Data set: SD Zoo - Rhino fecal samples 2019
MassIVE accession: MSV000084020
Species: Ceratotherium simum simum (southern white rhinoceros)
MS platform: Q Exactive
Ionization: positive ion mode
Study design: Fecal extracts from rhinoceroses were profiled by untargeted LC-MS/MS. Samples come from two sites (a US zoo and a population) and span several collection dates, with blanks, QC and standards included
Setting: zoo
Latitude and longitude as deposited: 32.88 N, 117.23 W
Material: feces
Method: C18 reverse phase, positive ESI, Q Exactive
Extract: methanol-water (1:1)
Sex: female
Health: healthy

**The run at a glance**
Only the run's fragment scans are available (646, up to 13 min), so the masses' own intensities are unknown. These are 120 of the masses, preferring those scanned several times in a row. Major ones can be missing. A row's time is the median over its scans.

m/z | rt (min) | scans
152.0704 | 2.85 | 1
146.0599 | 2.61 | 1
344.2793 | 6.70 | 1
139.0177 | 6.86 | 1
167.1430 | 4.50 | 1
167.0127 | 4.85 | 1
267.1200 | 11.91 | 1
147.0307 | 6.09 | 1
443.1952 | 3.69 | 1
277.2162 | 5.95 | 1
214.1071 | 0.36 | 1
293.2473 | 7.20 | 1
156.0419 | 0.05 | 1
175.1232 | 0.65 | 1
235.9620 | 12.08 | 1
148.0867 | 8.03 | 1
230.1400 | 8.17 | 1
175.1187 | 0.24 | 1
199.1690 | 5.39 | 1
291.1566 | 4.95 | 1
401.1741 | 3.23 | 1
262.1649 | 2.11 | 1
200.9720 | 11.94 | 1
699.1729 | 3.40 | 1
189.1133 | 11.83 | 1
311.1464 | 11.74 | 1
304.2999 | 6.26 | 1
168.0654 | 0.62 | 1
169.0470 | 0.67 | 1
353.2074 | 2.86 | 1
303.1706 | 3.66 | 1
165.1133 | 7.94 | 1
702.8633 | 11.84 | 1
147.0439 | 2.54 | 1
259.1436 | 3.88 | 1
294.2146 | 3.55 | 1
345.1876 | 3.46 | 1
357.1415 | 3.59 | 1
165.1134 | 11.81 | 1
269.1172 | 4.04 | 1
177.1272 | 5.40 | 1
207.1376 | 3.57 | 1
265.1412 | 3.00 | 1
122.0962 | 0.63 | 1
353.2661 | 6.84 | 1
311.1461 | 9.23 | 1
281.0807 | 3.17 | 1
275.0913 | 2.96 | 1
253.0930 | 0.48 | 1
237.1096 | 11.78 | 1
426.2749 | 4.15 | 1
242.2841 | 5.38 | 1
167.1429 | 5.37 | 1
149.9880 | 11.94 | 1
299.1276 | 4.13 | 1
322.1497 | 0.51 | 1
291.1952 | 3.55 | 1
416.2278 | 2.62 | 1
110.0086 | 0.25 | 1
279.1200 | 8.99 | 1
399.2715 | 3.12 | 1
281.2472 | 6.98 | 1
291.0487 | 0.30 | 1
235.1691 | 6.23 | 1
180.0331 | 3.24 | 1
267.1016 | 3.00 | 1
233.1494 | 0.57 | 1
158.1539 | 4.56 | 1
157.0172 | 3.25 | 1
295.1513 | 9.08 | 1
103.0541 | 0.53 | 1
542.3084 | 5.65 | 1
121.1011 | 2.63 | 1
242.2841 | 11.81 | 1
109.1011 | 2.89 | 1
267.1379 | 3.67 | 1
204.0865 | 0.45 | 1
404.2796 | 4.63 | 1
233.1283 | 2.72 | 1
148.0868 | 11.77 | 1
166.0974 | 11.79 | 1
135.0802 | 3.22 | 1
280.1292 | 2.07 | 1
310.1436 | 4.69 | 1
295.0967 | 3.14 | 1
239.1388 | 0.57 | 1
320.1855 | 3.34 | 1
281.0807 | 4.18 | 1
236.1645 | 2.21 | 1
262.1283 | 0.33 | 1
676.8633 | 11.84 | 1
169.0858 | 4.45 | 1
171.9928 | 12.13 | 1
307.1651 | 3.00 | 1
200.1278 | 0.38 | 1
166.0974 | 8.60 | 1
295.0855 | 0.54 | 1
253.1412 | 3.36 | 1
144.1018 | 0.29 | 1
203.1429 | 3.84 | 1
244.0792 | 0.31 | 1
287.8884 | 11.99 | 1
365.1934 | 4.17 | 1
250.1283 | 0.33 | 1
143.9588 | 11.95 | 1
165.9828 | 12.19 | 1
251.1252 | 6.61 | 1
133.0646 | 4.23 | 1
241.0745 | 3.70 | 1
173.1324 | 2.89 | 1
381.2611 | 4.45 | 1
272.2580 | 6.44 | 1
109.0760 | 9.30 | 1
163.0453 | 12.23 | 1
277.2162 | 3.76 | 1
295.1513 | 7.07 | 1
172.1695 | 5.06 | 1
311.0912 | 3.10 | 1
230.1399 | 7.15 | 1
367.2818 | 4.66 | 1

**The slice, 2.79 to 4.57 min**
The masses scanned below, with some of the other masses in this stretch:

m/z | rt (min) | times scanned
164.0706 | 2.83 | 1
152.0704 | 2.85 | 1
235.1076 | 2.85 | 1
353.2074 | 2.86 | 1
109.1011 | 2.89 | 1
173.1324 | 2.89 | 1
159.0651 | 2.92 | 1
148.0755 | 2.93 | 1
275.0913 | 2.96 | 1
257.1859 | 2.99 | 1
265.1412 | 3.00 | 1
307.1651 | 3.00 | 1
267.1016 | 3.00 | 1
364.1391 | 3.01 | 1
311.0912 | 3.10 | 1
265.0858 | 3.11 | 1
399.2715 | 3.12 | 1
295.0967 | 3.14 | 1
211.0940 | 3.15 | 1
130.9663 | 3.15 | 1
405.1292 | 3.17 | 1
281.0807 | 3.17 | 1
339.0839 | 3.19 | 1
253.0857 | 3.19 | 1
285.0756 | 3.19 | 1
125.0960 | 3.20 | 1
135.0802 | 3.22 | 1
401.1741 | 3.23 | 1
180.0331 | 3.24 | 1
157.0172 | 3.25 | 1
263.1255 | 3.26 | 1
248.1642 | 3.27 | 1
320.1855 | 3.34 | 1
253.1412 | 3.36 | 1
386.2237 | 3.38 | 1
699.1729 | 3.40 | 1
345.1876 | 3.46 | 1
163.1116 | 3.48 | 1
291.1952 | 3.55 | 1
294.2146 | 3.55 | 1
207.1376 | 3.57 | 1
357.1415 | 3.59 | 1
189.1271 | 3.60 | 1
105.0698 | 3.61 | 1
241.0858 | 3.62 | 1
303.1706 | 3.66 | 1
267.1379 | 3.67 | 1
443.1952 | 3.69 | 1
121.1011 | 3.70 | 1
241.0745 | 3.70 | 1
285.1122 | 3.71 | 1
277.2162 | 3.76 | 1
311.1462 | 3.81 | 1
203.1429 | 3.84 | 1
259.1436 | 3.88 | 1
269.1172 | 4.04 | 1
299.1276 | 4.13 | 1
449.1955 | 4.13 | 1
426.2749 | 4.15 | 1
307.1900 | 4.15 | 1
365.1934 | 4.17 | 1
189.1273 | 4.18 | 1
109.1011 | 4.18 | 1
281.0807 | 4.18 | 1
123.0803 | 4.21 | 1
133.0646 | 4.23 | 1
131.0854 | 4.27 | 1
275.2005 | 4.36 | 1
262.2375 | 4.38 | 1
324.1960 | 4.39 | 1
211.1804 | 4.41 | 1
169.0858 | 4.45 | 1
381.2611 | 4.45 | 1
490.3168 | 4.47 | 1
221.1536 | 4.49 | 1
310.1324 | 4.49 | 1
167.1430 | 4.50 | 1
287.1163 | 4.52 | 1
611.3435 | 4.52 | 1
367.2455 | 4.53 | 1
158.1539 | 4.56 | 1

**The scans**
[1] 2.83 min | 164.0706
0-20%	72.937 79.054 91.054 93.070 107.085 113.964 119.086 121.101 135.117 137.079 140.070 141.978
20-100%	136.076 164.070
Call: Ion formula C9H10NO2+; adduct and structure open. Confidence 0.98.
Structure candidates for C9H11NO3 [M+H-H2O]+, most likely first:
Tyrosine, NC(Cc1ccc(O)cc1)C(=O)O: 0.15
2-(2-imino-6-oxocyclohexylidene)propanoic acid, CC(C(=O)O)=C1C(=N)CCCC1=O: 0.05
CC(=O)c1c(CO)cnc(C)c1O: 0.04
3-Hydroxyphenylalanine, NC(Cc1cccc(O)c1)C(=O)O: 0.03
other: 0.73
Fragment ions:
93.070: C7H9+ (C2HNO2 lost)
136.076: C8H10NO+ (CO lost)
164.070: C9H10NO2+ precursor

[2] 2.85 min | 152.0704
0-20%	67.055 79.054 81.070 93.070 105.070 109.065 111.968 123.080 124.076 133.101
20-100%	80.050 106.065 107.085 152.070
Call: Ion formula C8H10NO2+; adduct and structure open. Confidence 0.98.
Fragment ions:
67.055: C5H7+ (C3H3NO2 lost)
79.054: C6H7+ (C2H3NO2 lost)
80.050: C5H6N+ (C3H4O2 lost)
81.070: C6H9+ (C2HNO2 lost)
93.070: C7H9+ (CHNO2 lost)
106.065: C7H8N+ (CH2O2 lost)
109.065: C7H9O+ (HNCO lost)
124.076: C7H10NO+ (CO lost)
152.070: C8H10NO2+ precursor

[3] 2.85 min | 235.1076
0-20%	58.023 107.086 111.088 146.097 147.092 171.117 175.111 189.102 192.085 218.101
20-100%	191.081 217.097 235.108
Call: Tentatively 4-(2-hydroxyethyl)-6,7-dimethyl-1H-quinoxaline-2,3-dione, Cc1cc2[nH]c(=O)c(=O)n(CCO)c2cc1C (C12H14N2O3, [M+H]+). Confidence 0.55.
Structure candidates for C12H14N2O3 [M+H]+, most likely first:
4-(2-hydroxyethyl)-6,7-dimethyl-1H-quinoxaline-2,3-dione, Cc1cc2[nH]c(=O)c(=O)n(CCO)c2cc1C: 0.55
other: 0.45
Fragment ions:
147.092: C9H11N2+ (C3H4O3 lost)
189.102: C11H13N2O+ (CH2O2 lost)
191.081: C10H11N2O2+ (C2H4O lost)
217.097: C12H13N2O2+ (H2O lost)
235.108: C12H15N2O3+ precursor

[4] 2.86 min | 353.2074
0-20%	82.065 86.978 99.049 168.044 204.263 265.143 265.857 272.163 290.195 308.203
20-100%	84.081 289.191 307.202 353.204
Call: Precursor loses CH2O2 to 307.202, CH2O2 + H2O to 289.191. Tentative formulas, best first: C18H29N2O5+ 0.75. The first would be C18H28N2O5 as [M+H]+. Assuming C18H29N2O5+: peaks explained: 307.202 C17H27N2O3+, 289.191 C17H25N2O2+, 265.143 C15H21O4+, 84.081 C5H10N+, 82.065 C5H8N+. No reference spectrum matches.

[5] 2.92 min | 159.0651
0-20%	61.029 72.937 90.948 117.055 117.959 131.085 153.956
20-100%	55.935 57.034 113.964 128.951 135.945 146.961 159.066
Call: Best ion formula, uncertain: C7H11O4+. May be an in-source fragment.

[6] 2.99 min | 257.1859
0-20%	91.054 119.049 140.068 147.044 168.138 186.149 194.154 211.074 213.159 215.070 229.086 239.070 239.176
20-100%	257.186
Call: Best ion formula, uncertain: C13H25N2O3+. This scan alone may not settle the call.

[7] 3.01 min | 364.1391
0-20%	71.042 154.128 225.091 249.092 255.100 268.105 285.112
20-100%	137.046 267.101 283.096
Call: C18H22NO7+; most likely C18H18O7 as [M+NH4]+. No structure assigned. This scan alone may not settle the call. Confidence 0.88.
Structure candidates for C18H18O7 [M+NH4]+, most likely first:
Inumakilactone B, C=CC1OC(=O)C=C2C3(C)C4OC4C(O)C4(C)C(=O)OC(C43)C3OC213: 0.10
Icacenone, O=C1CC2C(CC3OC(=O)C4C3C23COC4(O)C(O)C3)c2occc21: 0.03
O=C(O)CCCC1=C(CCCC(=O)O)C(=O)c2c(O)cccc2C1=O: 0.03
other: 0.84
Fragment ions:
225.091: C15H13O2+
249.092: C17H13O2+
267.101: C17H15O3+
283.096: C17H15O4+
285.112: C17H17O4+ (CH5NO3 lost)

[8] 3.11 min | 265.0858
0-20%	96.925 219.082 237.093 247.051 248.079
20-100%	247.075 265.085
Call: C17H13O3+; most likely C17H12O3 as [M+H]+. No structure assigned. This scan alone may not settle the call. Confidence 0.75.
Fragment ions:
247.075: C17H11O2+ (H2O lost)
265.085: C17H13O3+ precursor

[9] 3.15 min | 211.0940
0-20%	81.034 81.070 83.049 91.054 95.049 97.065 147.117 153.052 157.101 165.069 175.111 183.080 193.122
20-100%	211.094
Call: C9H16NaO4+; most likely C9H16O4 as [M+Na]+. No structure assigned.

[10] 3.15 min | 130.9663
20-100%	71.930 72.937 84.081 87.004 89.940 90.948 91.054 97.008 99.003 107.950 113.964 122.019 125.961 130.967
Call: Probably not a sample metabolite as such: iron adduct ion, FeC2H5NO2+. Confidence 0.97.

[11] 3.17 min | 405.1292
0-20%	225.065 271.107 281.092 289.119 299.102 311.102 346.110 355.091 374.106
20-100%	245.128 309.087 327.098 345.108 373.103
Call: C19H21N2O8+; most likely C19H20N2O8 as [M+H]+. No structure assigned. Confidence 0.85.
Fragment ions:
225.065: C13H9N2O2+
245.128: C14H17N2O2+
271.107: C15H15N2O3+
281.092: C16H13N2O3+
289.119: C15H17N2O4+
309.087: C17H13N2O4+
311.102: C17H15N2O4+ (C2H6O4 lost)
327.098: C17H15N2O5+ (C2H6O3 lost)
345.108: C17H17N2O6+ (C2H4O2 lost)
355.091: C18H15N2O6+
373.103: C18H17N2O7+ (CH4O lost)

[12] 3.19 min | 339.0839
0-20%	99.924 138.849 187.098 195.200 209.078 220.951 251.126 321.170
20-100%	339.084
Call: Best ion formula, uncertain: C17H16NaO6+. This scan alone may not settle the call.

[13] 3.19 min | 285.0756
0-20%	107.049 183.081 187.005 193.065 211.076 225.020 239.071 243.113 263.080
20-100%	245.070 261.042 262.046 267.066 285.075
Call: Ion formula C16H13O5+; adduct and structure open. This scan alone may not settle the call.

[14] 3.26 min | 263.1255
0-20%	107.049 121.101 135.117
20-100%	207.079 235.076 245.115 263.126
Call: Best ion formula, uncertain: C13H20NaO4+. This ion alone may not settle the call. Confidence 0.64.
Fragment ions:
107.049: C7H7O+
121.101: C9H13+
135.117: C10H15+
245.115: C13H18NaO3+ (H2O lost)
263.126: C13H20NaO4+ precursor

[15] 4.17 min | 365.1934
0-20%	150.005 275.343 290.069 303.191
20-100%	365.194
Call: Best ion formula, uncertain: C18H30NaO6+.

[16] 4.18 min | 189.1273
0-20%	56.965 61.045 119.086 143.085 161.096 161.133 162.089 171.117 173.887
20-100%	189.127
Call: C13H17O+; most likely C13H16O as [M+H]+. No structure assigned. Confidence 0.78.
Structure candidates for C13H16O [M+H]+, most likely first:
1-(4-prop-1-en-2-ylcyclohexen-1-yl)buta-2,3-dien-1-one, C=C=CC(=O)C1=CCC(C(=C)C)CC1: 0.06
8,11-dimethyltricyclo[5.2.2.01,5]undeca-3,10-dien-9-one, CC1=CC23CC=CC2CC1C(C)C3=O: 0.05
2,5,8-trimethyl-3,4-dihydro-2H-naphthalen-1-one, Cc1ccc(C)c2c1CCC(C)C2=O: 0.03
other: 0.86
Fragment ions:
119.086: C9H11+ (C4H6O lost)
143.085: C11H11+ (C2H6O lost)
161.096: C11H13O+ (C2H4 lost)
161.133: C12H17+ (CO lost)
171.117: C13H15+ (H2O lost)
189.127: C13H17O+ precursor

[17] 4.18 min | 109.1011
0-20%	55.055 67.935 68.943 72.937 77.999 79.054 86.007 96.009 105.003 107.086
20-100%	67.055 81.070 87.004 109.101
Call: Ion formula C8H13+; adduct and structure open.

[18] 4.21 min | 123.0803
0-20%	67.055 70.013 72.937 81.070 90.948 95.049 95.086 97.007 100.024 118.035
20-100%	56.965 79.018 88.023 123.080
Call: C8H11O+; most likely C8H10O as [M+H]+. No structure assigned.

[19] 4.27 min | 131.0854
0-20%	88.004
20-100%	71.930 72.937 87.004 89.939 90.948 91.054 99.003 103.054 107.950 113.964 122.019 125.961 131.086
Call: Best ion formula, uncertain: C10H11+. Some main peaks are unassigned, so the spectrum may be mixed.

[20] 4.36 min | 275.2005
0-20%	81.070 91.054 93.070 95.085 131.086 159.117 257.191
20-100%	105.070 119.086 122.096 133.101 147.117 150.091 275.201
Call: Ion formula C18H27O2+; adduct and structure open.

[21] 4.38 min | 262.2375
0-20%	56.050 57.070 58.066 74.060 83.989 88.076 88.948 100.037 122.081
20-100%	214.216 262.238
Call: [M+H]+ of C14H31NO3; a weak lead is N,N-bis(2-hydroxyethyl)decan-1-amine oxide, CCCCCCCCCC[N+]([O-])(CCO)CCO or something close to it. Confidence 0.64.
Fragment ions:
56.050: C3H6N+
57.070: C4H9+
58.066: C3H8N+
74.060: C3H8NO+
88.076: C4H10NO+
122.081: C4H12NO3+
214.216: C13H28NO+ (CH4O2 lost)
262.238: C14H32NO3+ precursor

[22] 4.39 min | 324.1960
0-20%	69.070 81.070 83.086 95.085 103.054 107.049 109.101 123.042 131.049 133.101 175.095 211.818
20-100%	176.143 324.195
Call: Ion formula C21H26NO2+; adduct and structure open. This scan alone may not settle the call. Confidence 0.96.
Fragment ions:
69.070: C5H9+
81.070: C6H9+
83.086: C6H11+
95.085: C7H11+
103.054: C8H7+
107.049: C7H7O+
109.101: C8H13+
131.049: C9H7O+
133.101: C10H13+
176.143: C12H18N+
324.195: C21H26NO2+ precursor

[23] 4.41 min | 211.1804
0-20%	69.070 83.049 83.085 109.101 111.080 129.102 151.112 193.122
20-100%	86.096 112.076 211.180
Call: [M+H]+ of C12H22N2O, probably N-cyclohexylpiperidine-1-carboxamide, O=C(NC1CCCCC1)N1CCCCC1. Confidence 0.72.
Structure candidates for C12H22N2O [M+H]+, most likely first:
N-cyclohexylpiperidine-1-carboxamide, O=C(NC1CCCCC1)N1CCCCC1: 0.72
other: 0.28
Fragment ions:
69.070: C5H9+
83.085: C6H11+ (piece *C1CCCCC1)
86.096: C5H12N+ (piece *N1CCCCC1)
112.076: C6H10NO+ (piece *C(=O)N1CCCCC1)
129.102: C6H13N2O+ (piece *NC(=O)N1CCCCC1)
211.180: C12H23N2O+ precursor

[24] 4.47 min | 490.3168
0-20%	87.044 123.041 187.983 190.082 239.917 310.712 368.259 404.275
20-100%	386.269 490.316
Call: Best ion formula, uncertain: C28H44NO6+. This scan alone may not settle the call.

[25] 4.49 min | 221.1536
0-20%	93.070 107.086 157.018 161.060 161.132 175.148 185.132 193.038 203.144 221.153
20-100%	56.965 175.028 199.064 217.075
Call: Best ion formula, uncertain: C14H21O2+. Some main peaks are unassigned, so the spectrum may be mixed.

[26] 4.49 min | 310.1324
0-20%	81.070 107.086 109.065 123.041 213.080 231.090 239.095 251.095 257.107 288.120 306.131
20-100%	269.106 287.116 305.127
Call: Low-mass fragments fit 107.086 C8H11+, 81.070 C6H9+. No formula scored well. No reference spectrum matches.

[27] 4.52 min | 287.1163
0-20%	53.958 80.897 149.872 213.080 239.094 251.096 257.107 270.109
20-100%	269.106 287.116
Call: Reads as metal adduct ion. Confidence 0.66.

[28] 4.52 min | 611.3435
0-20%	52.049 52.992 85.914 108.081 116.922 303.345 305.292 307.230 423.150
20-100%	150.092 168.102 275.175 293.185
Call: C33H47N4O7+; most likely C33H46N4O7 as [M+H]+. No structure assigned. Confidence 0.79. Class: Tetrapyrroles and derivatives. This scan alone may not settle the call.
Fragment ions:
108.081: C7H10N+
150.092: C9H12NO+
168.102: C9H14NO2+
275.175: C16H23N2O2+
293.185: C16H25N2O3+

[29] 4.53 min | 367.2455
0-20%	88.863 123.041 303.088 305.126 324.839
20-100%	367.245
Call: Best ion formula, uncertain: C19H36NaO5+.

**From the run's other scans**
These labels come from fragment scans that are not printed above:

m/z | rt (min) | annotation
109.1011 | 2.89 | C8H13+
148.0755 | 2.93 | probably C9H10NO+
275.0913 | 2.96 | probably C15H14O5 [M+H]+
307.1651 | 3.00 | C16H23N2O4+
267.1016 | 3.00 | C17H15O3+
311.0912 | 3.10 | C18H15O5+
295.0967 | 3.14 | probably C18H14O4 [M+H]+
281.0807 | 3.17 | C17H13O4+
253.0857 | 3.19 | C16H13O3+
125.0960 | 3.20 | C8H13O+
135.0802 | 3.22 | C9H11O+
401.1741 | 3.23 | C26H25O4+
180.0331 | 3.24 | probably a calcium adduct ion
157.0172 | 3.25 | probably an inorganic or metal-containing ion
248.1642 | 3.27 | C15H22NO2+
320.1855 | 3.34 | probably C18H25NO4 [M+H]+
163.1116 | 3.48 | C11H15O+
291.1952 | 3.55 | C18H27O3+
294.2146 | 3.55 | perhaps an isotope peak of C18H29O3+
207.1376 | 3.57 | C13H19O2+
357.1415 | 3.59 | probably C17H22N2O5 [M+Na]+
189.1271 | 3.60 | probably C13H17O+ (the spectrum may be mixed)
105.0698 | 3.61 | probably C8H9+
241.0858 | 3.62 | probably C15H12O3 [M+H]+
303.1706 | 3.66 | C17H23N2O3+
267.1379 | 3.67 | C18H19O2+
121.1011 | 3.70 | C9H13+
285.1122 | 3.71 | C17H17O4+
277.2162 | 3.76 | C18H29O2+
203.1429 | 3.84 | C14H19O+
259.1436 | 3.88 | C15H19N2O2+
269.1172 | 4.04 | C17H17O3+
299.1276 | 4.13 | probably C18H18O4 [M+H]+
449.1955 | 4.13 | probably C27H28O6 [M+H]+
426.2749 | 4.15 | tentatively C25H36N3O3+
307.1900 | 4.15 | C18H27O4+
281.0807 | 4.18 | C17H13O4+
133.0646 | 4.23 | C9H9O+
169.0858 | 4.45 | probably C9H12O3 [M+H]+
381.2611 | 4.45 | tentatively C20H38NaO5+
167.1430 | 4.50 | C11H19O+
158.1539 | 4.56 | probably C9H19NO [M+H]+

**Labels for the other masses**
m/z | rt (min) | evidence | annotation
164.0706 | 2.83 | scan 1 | C9H10NO2+
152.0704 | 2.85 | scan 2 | C8H10NO2+
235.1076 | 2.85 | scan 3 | tentatively 4-(2-hydroxyethyl)-6,7-dimethyl-1H-quinoxaline-2,3-dione, C12H14N2O3 [M+H]+
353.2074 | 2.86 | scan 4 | no label
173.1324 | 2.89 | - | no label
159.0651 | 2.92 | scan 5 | tentatively C7H11O4+
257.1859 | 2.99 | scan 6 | tentatively C13H25N2O3+
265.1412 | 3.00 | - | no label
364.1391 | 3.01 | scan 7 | probably C18H18O7 [M+NH4]+
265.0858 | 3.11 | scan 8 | probably C17H12O3 [M+H]+
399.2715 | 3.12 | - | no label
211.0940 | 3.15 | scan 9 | probably C9H16O4 [M+Na]+
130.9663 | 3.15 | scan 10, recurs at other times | probably an iron adduct ion (perhaps background, or a peak's tail)
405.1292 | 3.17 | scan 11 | probably C19H20N2O8 [M+H]+
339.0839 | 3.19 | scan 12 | tentatively C17H16NaO6+
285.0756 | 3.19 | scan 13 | probably C16H13O5+
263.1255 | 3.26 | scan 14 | tentatively C13H20NaO4+
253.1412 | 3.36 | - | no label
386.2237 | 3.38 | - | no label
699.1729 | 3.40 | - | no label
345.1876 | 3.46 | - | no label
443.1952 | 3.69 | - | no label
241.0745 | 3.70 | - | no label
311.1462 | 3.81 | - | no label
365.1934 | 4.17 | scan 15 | tentatively C18H30NaO6+
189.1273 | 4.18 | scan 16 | probably C13H16O [M+H]+
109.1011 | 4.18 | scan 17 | probably C8H13+
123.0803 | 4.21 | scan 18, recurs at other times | probably C8H10O [M+H]+ (perhaps background, or a peak's tail)
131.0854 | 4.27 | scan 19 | tentatively C10H11+ (the spectrum may be mixed)
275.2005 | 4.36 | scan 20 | probably C18H27O2+
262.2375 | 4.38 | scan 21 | tentatively N,N-bis(2-hydroxyethyl)decan-1-amine oxide or an isomer, C14H31NO3 [M+H]+, usually a lab contaminant
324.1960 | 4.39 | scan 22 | probably C21H26NO2+
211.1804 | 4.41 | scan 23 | likely N-cyclohexylpiperidine-1-carboxamide, C12H22N2O [M+H]+, usually a lab contaminant
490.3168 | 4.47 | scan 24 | tentatively C28H44NO6+
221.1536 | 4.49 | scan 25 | tentatively C14H21O2+ (the spectrum may be mixed)
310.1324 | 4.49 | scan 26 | no label
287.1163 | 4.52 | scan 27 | probably a metal adduct ion
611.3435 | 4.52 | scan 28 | probably C33H46N4O7 [M+H]+
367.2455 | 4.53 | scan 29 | tentatively C19H36NaO5+